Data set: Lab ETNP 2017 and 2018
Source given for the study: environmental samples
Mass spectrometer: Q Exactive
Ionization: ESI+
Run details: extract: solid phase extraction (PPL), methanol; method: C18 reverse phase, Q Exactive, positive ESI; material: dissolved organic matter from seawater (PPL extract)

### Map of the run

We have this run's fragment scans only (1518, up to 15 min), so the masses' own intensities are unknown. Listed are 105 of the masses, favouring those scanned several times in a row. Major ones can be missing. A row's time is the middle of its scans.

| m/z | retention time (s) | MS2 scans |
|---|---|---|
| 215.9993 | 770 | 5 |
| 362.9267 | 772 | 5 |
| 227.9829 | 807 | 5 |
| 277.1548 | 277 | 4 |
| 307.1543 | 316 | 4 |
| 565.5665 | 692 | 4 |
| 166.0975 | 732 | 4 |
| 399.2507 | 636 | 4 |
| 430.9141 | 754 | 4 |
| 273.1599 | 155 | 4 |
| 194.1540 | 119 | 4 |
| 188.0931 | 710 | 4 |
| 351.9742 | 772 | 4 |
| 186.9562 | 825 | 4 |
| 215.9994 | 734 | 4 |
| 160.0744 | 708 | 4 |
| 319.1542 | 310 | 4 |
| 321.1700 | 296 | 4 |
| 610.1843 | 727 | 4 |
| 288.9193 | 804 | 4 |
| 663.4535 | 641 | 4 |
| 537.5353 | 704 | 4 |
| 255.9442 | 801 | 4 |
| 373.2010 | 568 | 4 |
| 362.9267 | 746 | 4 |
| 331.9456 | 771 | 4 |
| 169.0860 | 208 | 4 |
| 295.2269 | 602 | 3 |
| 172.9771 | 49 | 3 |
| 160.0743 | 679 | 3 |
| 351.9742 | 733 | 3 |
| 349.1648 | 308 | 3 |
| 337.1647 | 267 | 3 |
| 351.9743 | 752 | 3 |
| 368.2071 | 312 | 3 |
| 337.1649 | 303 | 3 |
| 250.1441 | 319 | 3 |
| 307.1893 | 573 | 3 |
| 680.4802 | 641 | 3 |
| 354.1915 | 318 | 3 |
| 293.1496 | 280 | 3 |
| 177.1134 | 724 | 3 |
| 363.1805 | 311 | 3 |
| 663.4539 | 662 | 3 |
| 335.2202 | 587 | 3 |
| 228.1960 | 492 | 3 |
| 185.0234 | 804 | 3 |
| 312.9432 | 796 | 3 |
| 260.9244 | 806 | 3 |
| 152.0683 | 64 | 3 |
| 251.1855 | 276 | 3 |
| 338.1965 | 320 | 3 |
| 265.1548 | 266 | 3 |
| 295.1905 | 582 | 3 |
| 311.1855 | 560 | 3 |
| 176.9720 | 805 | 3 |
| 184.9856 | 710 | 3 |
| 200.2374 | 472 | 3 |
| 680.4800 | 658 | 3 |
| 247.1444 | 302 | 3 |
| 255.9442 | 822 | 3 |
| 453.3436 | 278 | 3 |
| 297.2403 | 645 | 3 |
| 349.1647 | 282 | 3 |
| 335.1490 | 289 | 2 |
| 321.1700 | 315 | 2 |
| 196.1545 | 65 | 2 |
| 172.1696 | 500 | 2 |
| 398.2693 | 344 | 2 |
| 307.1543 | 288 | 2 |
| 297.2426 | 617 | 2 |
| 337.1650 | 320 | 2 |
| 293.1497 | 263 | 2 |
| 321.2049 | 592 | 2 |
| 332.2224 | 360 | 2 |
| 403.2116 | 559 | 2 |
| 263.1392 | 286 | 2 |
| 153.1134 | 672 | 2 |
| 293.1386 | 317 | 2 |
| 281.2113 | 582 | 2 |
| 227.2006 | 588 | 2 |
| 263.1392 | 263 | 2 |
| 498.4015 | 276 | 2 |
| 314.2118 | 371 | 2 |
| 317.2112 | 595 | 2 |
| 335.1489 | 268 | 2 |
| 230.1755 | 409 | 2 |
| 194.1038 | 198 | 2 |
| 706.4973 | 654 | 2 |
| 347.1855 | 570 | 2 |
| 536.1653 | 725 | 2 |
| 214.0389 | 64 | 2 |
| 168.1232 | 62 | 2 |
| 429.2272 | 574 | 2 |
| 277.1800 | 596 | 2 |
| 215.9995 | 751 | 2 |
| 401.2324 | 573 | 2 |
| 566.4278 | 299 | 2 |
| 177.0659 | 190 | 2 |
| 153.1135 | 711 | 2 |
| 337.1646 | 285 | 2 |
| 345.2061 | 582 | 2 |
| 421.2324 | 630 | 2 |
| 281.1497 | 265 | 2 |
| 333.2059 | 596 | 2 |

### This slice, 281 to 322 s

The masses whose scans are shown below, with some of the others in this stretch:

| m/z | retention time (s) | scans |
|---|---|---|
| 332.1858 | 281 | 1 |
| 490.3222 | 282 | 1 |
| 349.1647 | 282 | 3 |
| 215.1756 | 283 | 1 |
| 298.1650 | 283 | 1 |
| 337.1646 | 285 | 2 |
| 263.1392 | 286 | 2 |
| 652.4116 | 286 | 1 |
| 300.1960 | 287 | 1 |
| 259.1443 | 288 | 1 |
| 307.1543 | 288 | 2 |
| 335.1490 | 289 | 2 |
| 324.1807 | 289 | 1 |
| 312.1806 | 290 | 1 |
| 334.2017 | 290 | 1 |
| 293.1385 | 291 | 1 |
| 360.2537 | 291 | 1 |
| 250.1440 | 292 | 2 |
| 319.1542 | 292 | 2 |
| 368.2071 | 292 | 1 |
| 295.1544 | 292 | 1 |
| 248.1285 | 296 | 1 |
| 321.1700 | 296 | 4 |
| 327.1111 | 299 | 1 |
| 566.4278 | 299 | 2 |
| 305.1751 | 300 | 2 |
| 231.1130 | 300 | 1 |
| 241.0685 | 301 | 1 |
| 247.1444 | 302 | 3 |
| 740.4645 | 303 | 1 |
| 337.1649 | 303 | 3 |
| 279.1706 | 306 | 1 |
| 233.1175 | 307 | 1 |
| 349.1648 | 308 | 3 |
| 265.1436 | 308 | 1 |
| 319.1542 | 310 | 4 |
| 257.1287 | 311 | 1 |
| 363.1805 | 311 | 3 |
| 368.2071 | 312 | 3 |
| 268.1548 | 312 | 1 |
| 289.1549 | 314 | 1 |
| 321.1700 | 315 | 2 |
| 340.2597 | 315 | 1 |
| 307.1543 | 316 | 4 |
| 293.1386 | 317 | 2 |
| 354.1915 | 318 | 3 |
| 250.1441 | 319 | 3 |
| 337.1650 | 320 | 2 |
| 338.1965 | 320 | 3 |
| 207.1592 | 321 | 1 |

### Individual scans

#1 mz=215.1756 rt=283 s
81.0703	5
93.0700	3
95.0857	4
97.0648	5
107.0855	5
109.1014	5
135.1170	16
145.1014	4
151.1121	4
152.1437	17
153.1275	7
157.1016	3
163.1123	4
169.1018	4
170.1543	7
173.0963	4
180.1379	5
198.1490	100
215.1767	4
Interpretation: Likely formula C11H22N2O2 ([M+H]+, ion C11H23N2O2+).
Assigned peaks: 81.0703 C6H9+ | 97.0648 C6H9O+ | 107.0855 C8H11+ | 109.1014 C8H13+ | 135.1170 C10H15+ | 151.1121 C10H15O+ | 152.1437 C10H18N+ (loss of CH5NO2) | 153.1275 C10H17O+ (loss of CH6N2O) | 170.1543 C10H20NO+ (loss of CH3NO) | 180.1379 C11H18NO+ (loss of H2O + NH3) | 198.1490 C11H20NO2+ (loss of NH3) | 215.1767 C11H23N2O2+ (precursor)

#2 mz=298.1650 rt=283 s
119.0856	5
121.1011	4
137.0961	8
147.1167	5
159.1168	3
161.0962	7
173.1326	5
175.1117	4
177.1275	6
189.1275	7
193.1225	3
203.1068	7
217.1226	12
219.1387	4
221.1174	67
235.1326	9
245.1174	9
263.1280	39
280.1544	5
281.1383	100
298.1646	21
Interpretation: Ion formula C15H24NO5+; adduct and structure open.
Assigned peaks: 119.0856 C9H11+ | 137.0961 C9H13O+ | 147.1167 C11H15+ | 161.0962 C11H13O+ | 173.1326 C13H17+ | 175.1117 C12H15O+ | 177.1275 C12H17O+ | 189.1275 C13H17O+ | 203.1068 C13H15O2+ | 217.1226 C14H17O2+ | 219.1387 C14H19O2+ (loss of CH5NO3) | 221.1174 C13H17O3+ (loss of C2H7NO2) | 235.1326 C14H19O3+ (loss of CH5NO2) | 245.1174 C15H17O3+ (loss of 2 H2O + NH3) | 263.1280 C15H19O4+ (loss of H2O + NH3) | 280.1544 C15H22NO4+ (loss of H2O) | 281.1383 C15H21O5+ (loss of NH3) | 298.1646 C15H24NO5+ (precursor)

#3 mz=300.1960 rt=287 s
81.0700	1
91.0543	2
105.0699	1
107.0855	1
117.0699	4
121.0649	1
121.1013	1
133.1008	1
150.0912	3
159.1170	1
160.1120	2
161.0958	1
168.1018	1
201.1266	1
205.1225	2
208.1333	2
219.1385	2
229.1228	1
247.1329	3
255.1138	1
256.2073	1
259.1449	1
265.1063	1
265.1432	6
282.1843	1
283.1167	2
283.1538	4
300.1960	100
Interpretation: Ion formula probably C19H26NO2+.
Assigned peaks: 81.0700 C6H9+ | 91.0543 C7H7+ | 105.0699 C8H9+ | 107.0855 C8H11+ | 117.0699 C9H9+ | 121.0649 C8H9O+ | 121.1013 C9H13+ | 133.1008 C10H13+ | 150.0912 C9H12NO+ | 159.1170 C12H15+ | 160.1120 C11H14N+ | 161.0958 C11H13O+ | 168.1018 C9H14NO2+ | 201.1266 C14H17O+ (loss of C5H9NO) | 205.1225 C13H17O2+ (loss of C6H9N) | 208.1333 C12H18NO2+ (loss of C7H8) | 219.1385 C14H19O2+ (loss of C5H7N) | 229.1228 C15H17O2+ (loss of C4H9N) | 256.2073 C18H26N+ (loss of CO2) | 300.1960 C19H26NO2+ (precursor)

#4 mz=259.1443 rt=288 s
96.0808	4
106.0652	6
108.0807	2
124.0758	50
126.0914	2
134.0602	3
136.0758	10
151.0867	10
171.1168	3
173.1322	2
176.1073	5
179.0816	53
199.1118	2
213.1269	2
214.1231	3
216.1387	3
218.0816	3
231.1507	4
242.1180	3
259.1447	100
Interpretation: Ion formula C15H19N2O2+; adduct and structure open.
Assigned peaks: 96.0808 C6H10N+ | 106.0652 C7H8N+ | 108.0807 C7H10N+ | 124.0758 C7H10NO+ | 126.0914 C7H12NO+ | 134.0602 C8H8NO+ | 136.0758 C8H10NO+ | 151.0867 C8H11N2O+ | 171.1168 C13H15+ (loss of C2H4N2O2) | 176.1073 C11H14NO+ (loss of C4H5NO) | 179.0816 C9H11N2O2+ (loss of C6H8) | 214.1231 C14H16NO+ (loss of CH3NO) | 216.1387 C14H18NO+ (loss of HNCO) | 242.1180 C15H16NO2+ (loss of NH3) | 259.1447 C15H19N2O2+ (precursor)

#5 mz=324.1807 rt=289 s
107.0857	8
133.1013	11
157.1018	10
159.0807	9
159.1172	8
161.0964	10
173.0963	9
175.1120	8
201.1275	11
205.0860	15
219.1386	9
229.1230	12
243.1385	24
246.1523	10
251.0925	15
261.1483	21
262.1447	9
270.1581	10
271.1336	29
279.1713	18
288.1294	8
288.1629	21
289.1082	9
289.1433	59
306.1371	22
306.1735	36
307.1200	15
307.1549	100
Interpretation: Mass differences fit NH3 to 307.1549, H2O + NH3 to 289.1433. Low-mass fragments fit 159.1172 C12H15+, 157.1018 C12H13+, 133.1013 C10H13+, 107.0857 C8H11+.

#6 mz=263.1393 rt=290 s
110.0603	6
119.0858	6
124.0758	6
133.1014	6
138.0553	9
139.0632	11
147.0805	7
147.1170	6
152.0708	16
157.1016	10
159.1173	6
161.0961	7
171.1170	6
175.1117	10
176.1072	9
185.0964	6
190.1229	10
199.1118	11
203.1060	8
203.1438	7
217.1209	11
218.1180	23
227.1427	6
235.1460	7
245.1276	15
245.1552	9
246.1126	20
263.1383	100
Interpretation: Ion formula C14H19N2O3+; adduct and structure open.
Assigned peaks: 110.0603 C6H8NO+ | 119.0858 C9H11+ | 124.0758 C7H10NO+ | 133.1014 C10H13+ | 138.0553 C7H8NO2+ | 139.0632 C7H9NO2+• | 147.0805 C10H11O+ | 147.1170 C11H15+ | 152.0708 C8H10NO2+ | 157.1016 C12H13+ | 159.1173 C12H15+ | 161.0961 C11H13O+ | 171.1170 C13H15+ (loss of CH4N2O3) | 175.1117 C12H15O+ (loss of C2H4N2O2) | 176.1072 C11H14NO+ (loss of C3H5NO2) | 185.0964 C13H13O+ (loss of CH6N2O2) | 190.1229 C12H16NO+ (loss of C2H3NO2) | 203.1060 C13H15O2+ (loss of CH4N2O) | 218.1180 C13H16NO2+ (loss of CH3NO) | 246.1126 C14H16NO3+ (loss of NH3) | 263.1383 C14H19N2O3+ (precursor)

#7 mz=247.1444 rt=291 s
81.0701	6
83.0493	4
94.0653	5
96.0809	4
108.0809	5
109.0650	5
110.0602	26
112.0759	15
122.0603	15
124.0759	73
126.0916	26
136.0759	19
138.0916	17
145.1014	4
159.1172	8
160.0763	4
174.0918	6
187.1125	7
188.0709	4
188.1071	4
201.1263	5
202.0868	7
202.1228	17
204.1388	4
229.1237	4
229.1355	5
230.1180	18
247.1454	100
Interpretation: Ion formula C14H19N2O2+; adduct and structure open.
Assigned peaks: 81.0701 C6H9+ | 83.0493 C5H7O+ | 94.0653 C6H8N+ | 96.0809 C6H10N+ | 108.0809 C7H10N+ | 109.0650 C7H9O+ | 110.0602 C6H8NO+ | 112.0759 C6H10NO+ | 122.0603 C7H8NO+ | 124.0759 C7H10NO+ | 126.0916 C7H12NO+ | 136.0759 C8H10NO+ | 138.0916 C8H12NO+ | 145.1014 C11H13+ | 159.1172 C12H15+ (loss of C2H4N2O2) | 160.0763 C10H10NO+ (loss of C4H9NO) | 174.0918 C11H12NO+ (loss of C3H7NO) | 187.1125 C13H15O+ (loss of CH4N2O) | 188.0709 C11H10NO2+ (loss of C3H9N) | 188.1071 C12H14NO+ (loss of C2H5NO) | 202.0868 C12H12NO2+ (loss of C2H7N) | 202.1228 C13H16NO+ (loss of CH3NO) | 204.1388 C13H18NO+ (loss of HNCO) | 230.1180 C14H16NO2+ (loss of NH3) | 247.1454 C14H19N2O2+ (precursor)

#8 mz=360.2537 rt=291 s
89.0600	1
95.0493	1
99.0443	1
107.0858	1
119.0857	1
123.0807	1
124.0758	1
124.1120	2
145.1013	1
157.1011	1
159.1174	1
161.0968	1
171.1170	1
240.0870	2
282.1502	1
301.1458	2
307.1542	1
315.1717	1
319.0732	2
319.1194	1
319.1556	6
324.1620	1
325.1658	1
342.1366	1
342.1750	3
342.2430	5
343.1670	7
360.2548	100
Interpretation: Ion formula probably C22H34NO3+.

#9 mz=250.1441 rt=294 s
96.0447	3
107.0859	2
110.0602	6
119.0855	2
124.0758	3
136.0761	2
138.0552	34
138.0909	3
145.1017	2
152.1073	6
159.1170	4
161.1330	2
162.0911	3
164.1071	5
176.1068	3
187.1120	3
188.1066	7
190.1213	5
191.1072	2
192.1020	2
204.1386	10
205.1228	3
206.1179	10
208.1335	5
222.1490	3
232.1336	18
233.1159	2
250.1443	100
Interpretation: Ion formula C14H20NO3+; adduct and structure open.
Assigned peaks: 96.0447 C5H6NO+ | 107.0859 C8H11+ | 110.0602 C6H8NO+ | 119.0855 C9H11+ | 124.0758 C7H10NO+ | 136.0761 C8H10NO+ | 138.0552 C7H8NO2+ | 138.0909 C8H12NO+ | 145.1017 C11H13+ | 152.1073 C9H14NO+ (loss of C5H6O2) | 159.1170 C12H15+ (loss of C2H5NO3) | 161.1330 C12H17+ (loss of C2H3NO3) | 162.0911 C10H12NO+ (loss of C4H8O2) | 164.1071 C10H14NO+ (loss of C4H6O2) | 176.1068 C11H14NO+ (loss of C3H6O2) | 187.1120 C13H15O+ (loss of CH5NO2) | 188.1066 C12H14NO+ (loss of C2H6O2) | 191.1072 C12H15O2+ (loss of C2H5NO) | 192.1020 C11H14NO2+ (loss of C3H6O) | 204.1386 C13H18NO+ (loss of CH2O2) | 205.1228 C13H17O2+ (loss of CH3NO) | 206.1179 C12H16NO2+ (loss of C2H4O) | 208.1335 C12H18NO2+ (loss of C2H2O) | 222.1490 C13H20NO2+ (loss of CO) | 232.1336 C14H18NO2+ (loss of H2O) | 250.1443 C14H20NO3+ (precursor)

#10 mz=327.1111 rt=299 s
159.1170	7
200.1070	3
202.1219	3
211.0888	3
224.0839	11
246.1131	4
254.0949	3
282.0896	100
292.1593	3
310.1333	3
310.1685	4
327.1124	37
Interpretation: Mass differences fit CH3NO to 282.0896. Low-mass fragments fit 159.1170 C12H15+.

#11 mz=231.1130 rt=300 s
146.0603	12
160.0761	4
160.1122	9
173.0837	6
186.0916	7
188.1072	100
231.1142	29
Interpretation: Likely formula C13H14N2O2 ([M+H]+, ion C13H15N2O2+).
Assigned peaks: 146.0603 C9H8NO+ (loss of C4H7NO) | 160.0761 C10H10NO+ (loss of C3H5NO) | 160.1122 C11H14N+ (loss of C2HNO2) | 186.0916 C12H12NO+ (loss of CH3NO) | 188.1072 C12H14NO+ (loss of HNCO) | 231.1142 C13H15N2O2+ (precursor)

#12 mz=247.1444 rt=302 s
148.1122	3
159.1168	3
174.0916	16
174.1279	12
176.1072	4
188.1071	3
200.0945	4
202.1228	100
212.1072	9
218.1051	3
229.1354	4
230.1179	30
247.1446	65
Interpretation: Ion formula C14H19N2O2+; adduct and structure open.
Assigned peaks: 174.0916 C11H12NO+ (loss of C3H7NO) | 174.1279 C12H16N+ (loss of C2H3NO2) | 176.1072 C11H14NO+ (loss of C3H5NO) | 202.1228 C13H16NO+ (loss of CH3NO) | 212.1072 C14H14NO+ (loss of H2O + NH3) | 230.1179 C14H16NO2+ (loss of NH3) | 247.1446 C14H19N2O2+ (precursor)

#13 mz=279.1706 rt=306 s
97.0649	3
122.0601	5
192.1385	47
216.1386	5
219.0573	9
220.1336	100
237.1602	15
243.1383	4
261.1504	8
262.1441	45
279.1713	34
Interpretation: Ion formula C15H23N2O3+; adduct and structure open.
Assigned peaks: 122.0601 C7H8NO+ | 192.1385 C12H18NO+ (loss of C3H5NO2) | 216.1386 C14H18NO+ (loss of CH5NO2) | 220.1336 C13H18NO2+ (loss of C2H5NO) | 237.1602 C13H21N2O2+ (loss of C2H2O) | 262.1441 C15H20NO3+ (loss of NH3) | 279.1713 C15H23N2O3+ (precursor)

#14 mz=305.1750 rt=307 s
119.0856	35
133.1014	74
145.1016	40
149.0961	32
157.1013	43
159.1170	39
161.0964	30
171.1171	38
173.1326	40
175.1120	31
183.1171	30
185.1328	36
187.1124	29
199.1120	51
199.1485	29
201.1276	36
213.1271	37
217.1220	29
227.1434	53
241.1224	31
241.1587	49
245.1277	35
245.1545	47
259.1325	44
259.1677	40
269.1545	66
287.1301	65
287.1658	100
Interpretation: Mass differences fit H2O to 287.1658, 2 H2O to 269.1545, C2H4O2 to 245.1545, CH2O2 + H2O to 241.1587. Low-mass fragments fit 173.1326 C13H17+, 171.1171 C13H15+, 159.1170 C12H15+, 157.1013 C12H13+, 149.0961 C10H13O+, 145.1016 C11H13+, 133.1014 C10H13+, 119.0856 C9H11+.

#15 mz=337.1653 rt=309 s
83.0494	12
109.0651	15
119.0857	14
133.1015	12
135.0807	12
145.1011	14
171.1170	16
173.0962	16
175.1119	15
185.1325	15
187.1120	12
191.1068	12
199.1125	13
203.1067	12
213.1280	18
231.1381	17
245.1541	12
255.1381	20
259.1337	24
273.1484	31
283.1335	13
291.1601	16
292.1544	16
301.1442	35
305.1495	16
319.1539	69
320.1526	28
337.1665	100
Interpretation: Ion formula C18H25O6+; adduct and structure open.
Assigned peaks: 83.0494 C5H7O+ | 109.0651 C7H9O+ | 119.0857 C9H11+ | 133.1015 C10H13+ | 135.0807 C9H11O+ | 145.1011 C11H13+ | 171.1170 C13H15+ | 173.0962 C12H13O+ | 175.1119 C12H15O+ | 185.1325 C14H17+ | 187.1120 C13H15O+ | 191.1068 C12H15O2+ | 199.1125 C14H15O+ | 203.1067 C13H15O2+ | 213.1280 C15H17O+ | 231.1381 C15H19O2+ | 245.1541 C16H21O2+ (loss of C2H4O4) | 255.1381 C17H19O2+ | 259.1337 C16H19O3+ (loss of C2H6O3) | 273.1484 C17H21O3+ (loss of CH2O2 + H2O) | 283.1335 C18H19O3+ (loss of 3 H2O) | 291.1601 C17H23O4+ (loss of CH2O2) | 301.1442 C18H21O4+ (loss of 2 H2O) | 319.1539 C18H23O5+ (loss of H2O) | 337.1665 C18H25O6+ (precursor)

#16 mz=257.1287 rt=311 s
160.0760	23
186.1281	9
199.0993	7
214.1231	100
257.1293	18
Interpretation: Ion formula C15H17N2O2+; adduct and structure open.
Assigned peaks: 160.0760 C10H10NO+ (loss of C5H7NO) | 186.1281 C13H16N+ (loss of C2HNO2) | 214.1231 C14H16NO+ (loss of HNCO) | 257.1293 C15H17N2O2+ (precursor)

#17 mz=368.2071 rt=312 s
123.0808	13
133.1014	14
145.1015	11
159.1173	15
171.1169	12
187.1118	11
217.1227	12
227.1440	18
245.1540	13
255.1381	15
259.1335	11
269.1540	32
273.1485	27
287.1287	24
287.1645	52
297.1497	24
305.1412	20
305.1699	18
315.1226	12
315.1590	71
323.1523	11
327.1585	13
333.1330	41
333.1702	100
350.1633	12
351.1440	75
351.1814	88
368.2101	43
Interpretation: Likely formula C19H26O6 ([M+NH4]+, ion C19H30NO6+).
Assigned peaks: 123.0808 C8H11O+ | 133.1014 C10H13+ | 145.1015 C11H13+ | 159.1173 C12H15+ | 171.1169 C13H15+ | 187.1118 C13H15O+ | 217.1227 C14H17O2+ | 227.1440 C16H19O+ | 245.1540 C16H21O2+ | 255.1381 C17H19O2+ | 259.1335 C16H19O3+ | 269.1540 C18H21O2+ | 273.1485 C17H21O3+ | 287.1287 C17H19O4+ | 287.1645 C18H23O3+ | 297.1497 C19H21O3+ | 315.1590 C19H23O4+ (loss of 2 H2O + NH3) | 333.1702 C19H25O5+ (loss of H2O + NH3) | 351.1814 C19H27O6+ (loss of NH3) | 368.2101 C19H30NO6+ (precursor)

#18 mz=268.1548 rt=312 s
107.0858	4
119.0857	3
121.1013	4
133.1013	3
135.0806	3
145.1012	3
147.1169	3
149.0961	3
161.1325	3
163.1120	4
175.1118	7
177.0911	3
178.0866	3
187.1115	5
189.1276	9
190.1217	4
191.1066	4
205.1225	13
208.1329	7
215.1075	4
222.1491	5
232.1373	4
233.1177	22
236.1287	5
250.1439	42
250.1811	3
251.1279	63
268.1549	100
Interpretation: Ion formula C14H22NO4+; adduct and structure open.
Assigned peaks: 107.0858 C8H11+ | 119.0857 C9H11+ | 121.1013 C9H13+ | 133.1013 C10H13+ | 135.0806 C9H11O+ | 145.1012 C11H13+ | 147.1169 C11H15+ | 149.0961 C10H13O+ | 161.1325 C12H17+ | 163.1120 C11H15O+ | 175.1118 C12H15O+ (loss of C2H7NO3) | 177.0911 C11H13O2+ (loss of C3H9NO2) | 178.0866 C10H12NO2+ (loss of C4H10O2) | 187.1115 C13H15O+ | 189.1276 C13H17O+ (loss of CH5NO3) | 191.1066 C12H15O2+ (loss of C2H7NO2) | 205.1225 C13H17O2+ (loss of CH5NO2) | 208.1329 C12H18NO2+ (loss of C2H4O2) | 215.1075 C14H15O2+ (loss of 2 H2O + NH3) | 222.1491 C13H20NO2+ (loss of CH2O2) | 233.1177 C14H17O3+ (loss of H2O + NH3) | 236.1287 C13H18NO3+ (loss of CH4O) | 250.1439 C14H20NO3+ (loss of H2O) | 251.1279 C14H19O4+ (loss of NH3) | 268.1549 C14H22NO4+ (precursor)

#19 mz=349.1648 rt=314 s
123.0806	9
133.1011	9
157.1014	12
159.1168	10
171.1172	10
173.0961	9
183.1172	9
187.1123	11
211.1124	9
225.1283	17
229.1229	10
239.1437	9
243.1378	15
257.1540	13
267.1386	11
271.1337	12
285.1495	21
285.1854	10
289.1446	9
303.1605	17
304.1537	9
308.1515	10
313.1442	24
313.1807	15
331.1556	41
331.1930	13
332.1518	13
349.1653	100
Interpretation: Ion formula C19H25O6+; adduct and structure open.
Assigned peaks: 123.0806 C8H11O+ | 133.1011 C10H13+ | 157.1014 C12H13+ | 159.1168 C12H15+ | 171.1172 C13H15+ | 173.0961 C12H13O+ | 183.1172 C14H15+ | 187.1123 C13H15O+ | 211.1124 C15H15O+ | 225.1283 C16H17O+ | 229.1229 C15H17O2+ | 239.1437 C17H19O+ | 243.1378 C16H19O2+ | 257.1540 C17H21O2+ (loss of C2H4O4) | 267.1386 C18H19O2+ | 271.1337 C17H19O3+ (loss of C2H6O3) | 285.1495 C18H21O3+ (loss of CH2O2 + H2O) | 289.1446 C17H21O4+ (loss of C2H4O2) | 303.1605 C18H23O4+ (loss of CH2O2) | 313.1442 C19H21O4+ (loss of 2 H2O) | 331.1556 C19H23O5+ (loss of H2O) | 349.1653 C19H25O6+ (precursor)

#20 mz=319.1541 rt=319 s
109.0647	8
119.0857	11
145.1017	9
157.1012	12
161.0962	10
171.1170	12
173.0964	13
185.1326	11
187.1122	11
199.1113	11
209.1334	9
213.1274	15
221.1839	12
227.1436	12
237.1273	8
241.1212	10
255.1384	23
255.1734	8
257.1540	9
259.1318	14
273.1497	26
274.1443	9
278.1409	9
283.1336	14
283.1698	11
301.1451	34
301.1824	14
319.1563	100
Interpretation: Mass differences fit 2 H2O to 283.1336, CH2O2 to 273.1497, CH2O2 + H2O to 255.1384, C6H10O4 to 173.0964. Low-mass fragments fit 171.1170 C13H15+, 157.1012 C12H13+, 145.1017 C11H13+, 119.0857 C9H11+, 109.0647 C7H9O+.

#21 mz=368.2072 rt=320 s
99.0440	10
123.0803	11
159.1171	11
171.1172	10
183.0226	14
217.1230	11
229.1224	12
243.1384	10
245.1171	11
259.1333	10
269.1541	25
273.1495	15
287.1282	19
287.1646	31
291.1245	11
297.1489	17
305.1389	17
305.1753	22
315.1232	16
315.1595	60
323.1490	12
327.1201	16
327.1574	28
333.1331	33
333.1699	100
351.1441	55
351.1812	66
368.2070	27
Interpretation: Likely formula C19H26O6 ([M+NH4]+, ion C19H30NO6+).
Assigned peaks: 99.0440 C5H7O2+ | 123.0803 C8H11O+ | 159.1171 C12H15+ | 171.1172 C13H15+ | 217.1230 C14H17O2+ | 243.1384 C16H19O2+ | 259.1333 C16H19O3+ | 269.1541 C18H21O2+ | 273.1495 C17H21O3+ | 287.1282 C17H19O4+ | 287.1646 C18H23O3+ | 297.1489 C19H21O3+ | 305.1389 C17H21O5+ | 305.1753 C18H25O4+ (loss of CH5NO2) | 315.1595 C19H23O4+ (loss of 2 H2O + NH3) | 323.1490 C17H23O6+ (loss of C2H7N) | 333.1699 C19H25O5+ (loss of H2O + NH3) | 351.1812 C19H27O6+ (loss of NH3) | 368.2070 C19H30NO6+ (precursor)

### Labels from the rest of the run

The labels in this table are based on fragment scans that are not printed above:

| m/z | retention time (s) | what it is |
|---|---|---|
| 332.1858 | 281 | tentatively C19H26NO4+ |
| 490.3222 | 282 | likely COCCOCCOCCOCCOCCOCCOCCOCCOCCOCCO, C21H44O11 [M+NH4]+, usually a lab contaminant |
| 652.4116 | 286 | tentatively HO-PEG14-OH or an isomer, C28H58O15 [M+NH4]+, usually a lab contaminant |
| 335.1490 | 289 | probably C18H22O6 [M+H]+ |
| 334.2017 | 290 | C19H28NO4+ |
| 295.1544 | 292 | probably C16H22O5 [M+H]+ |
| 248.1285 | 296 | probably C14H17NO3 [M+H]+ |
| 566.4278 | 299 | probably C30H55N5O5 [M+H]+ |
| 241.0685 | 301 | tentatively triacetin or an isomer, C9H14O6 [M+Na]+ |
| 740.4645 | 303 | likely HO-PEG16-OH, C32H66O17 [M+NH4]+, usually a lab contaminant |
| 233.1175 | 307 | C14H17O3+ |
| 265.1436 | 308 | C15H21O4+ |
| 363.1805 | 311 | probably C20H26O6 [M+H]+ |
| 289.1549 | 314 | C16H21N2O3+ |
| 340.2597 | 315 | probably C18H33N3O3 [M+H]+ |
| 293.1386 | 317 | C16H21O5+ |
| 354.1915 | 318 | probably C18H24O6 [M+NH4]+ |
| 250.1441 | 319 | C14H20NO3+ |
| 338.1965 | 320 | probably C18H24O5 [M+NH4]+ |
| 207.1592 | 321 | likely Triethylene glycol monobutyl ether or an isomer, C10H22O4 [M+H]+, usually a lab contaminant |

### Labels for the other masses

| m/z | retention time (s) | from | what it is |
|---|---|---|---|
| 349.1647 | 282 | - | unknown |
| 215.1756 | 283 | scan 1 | probably C11H22N2O2 [M+H]+ |
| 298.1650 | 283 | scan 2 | C15H24NO5+ |
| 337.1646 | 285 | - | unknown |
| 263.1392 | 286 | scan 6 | C14H19N2O3+ |
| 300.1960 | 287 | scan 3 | tentatively C19H26NO2+ |
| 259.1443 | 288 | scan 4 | C15H19N2O2+ |
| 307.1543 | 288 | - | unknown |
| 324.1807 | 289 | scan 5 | unknown |
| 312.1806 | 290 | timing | probably [M+NH4]+ of the molecule that gives 295.1544 (C16H22O5) |
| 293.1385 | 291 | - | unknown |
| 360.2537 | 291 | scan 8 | tentatively C22H34NO3+ |
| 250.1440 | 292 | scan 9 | C14H20NO3+ |
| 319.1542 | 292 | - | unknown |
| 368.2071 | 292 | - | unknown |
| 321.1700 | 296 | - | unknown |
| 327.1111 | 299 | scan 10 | unknown |
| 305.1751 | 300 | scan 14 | unknown |
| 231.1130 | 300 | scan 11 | probably C13H14N2O2 [M+H]+ |
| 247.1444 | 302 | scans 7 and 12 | C14H19N2O2+ |
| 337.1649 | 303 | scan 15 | C18H25O6+ |
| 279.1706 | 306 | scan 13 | C15H23N2O3+ |
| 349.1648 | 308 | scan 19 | C19H25O6+ |
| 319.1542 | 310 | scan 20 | unknown |
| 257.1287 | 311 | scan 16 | C15H17N2O2+ |
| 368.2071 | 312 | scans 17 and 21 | probably C19H26O6 [M+NH4]+ |
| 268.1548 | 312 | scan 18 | C14H22NO4+ |
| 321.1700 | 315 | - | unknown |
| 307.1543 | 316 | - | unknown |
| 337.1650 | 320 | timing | probably [M+H]+ of the molecule that gives 354.1915 (C18H24O6) |

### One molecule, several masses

- At 292 s, 2 masses probably come from one molecule, C16H22O5: 295.1544 [M+H]+ and 312.1806 [M+NH4]+.
- At 318 s, 2 masses probably come from one molecule, C18H24O6: 354.1915 [M+NH4]+ and 337.1650 [M+H]+.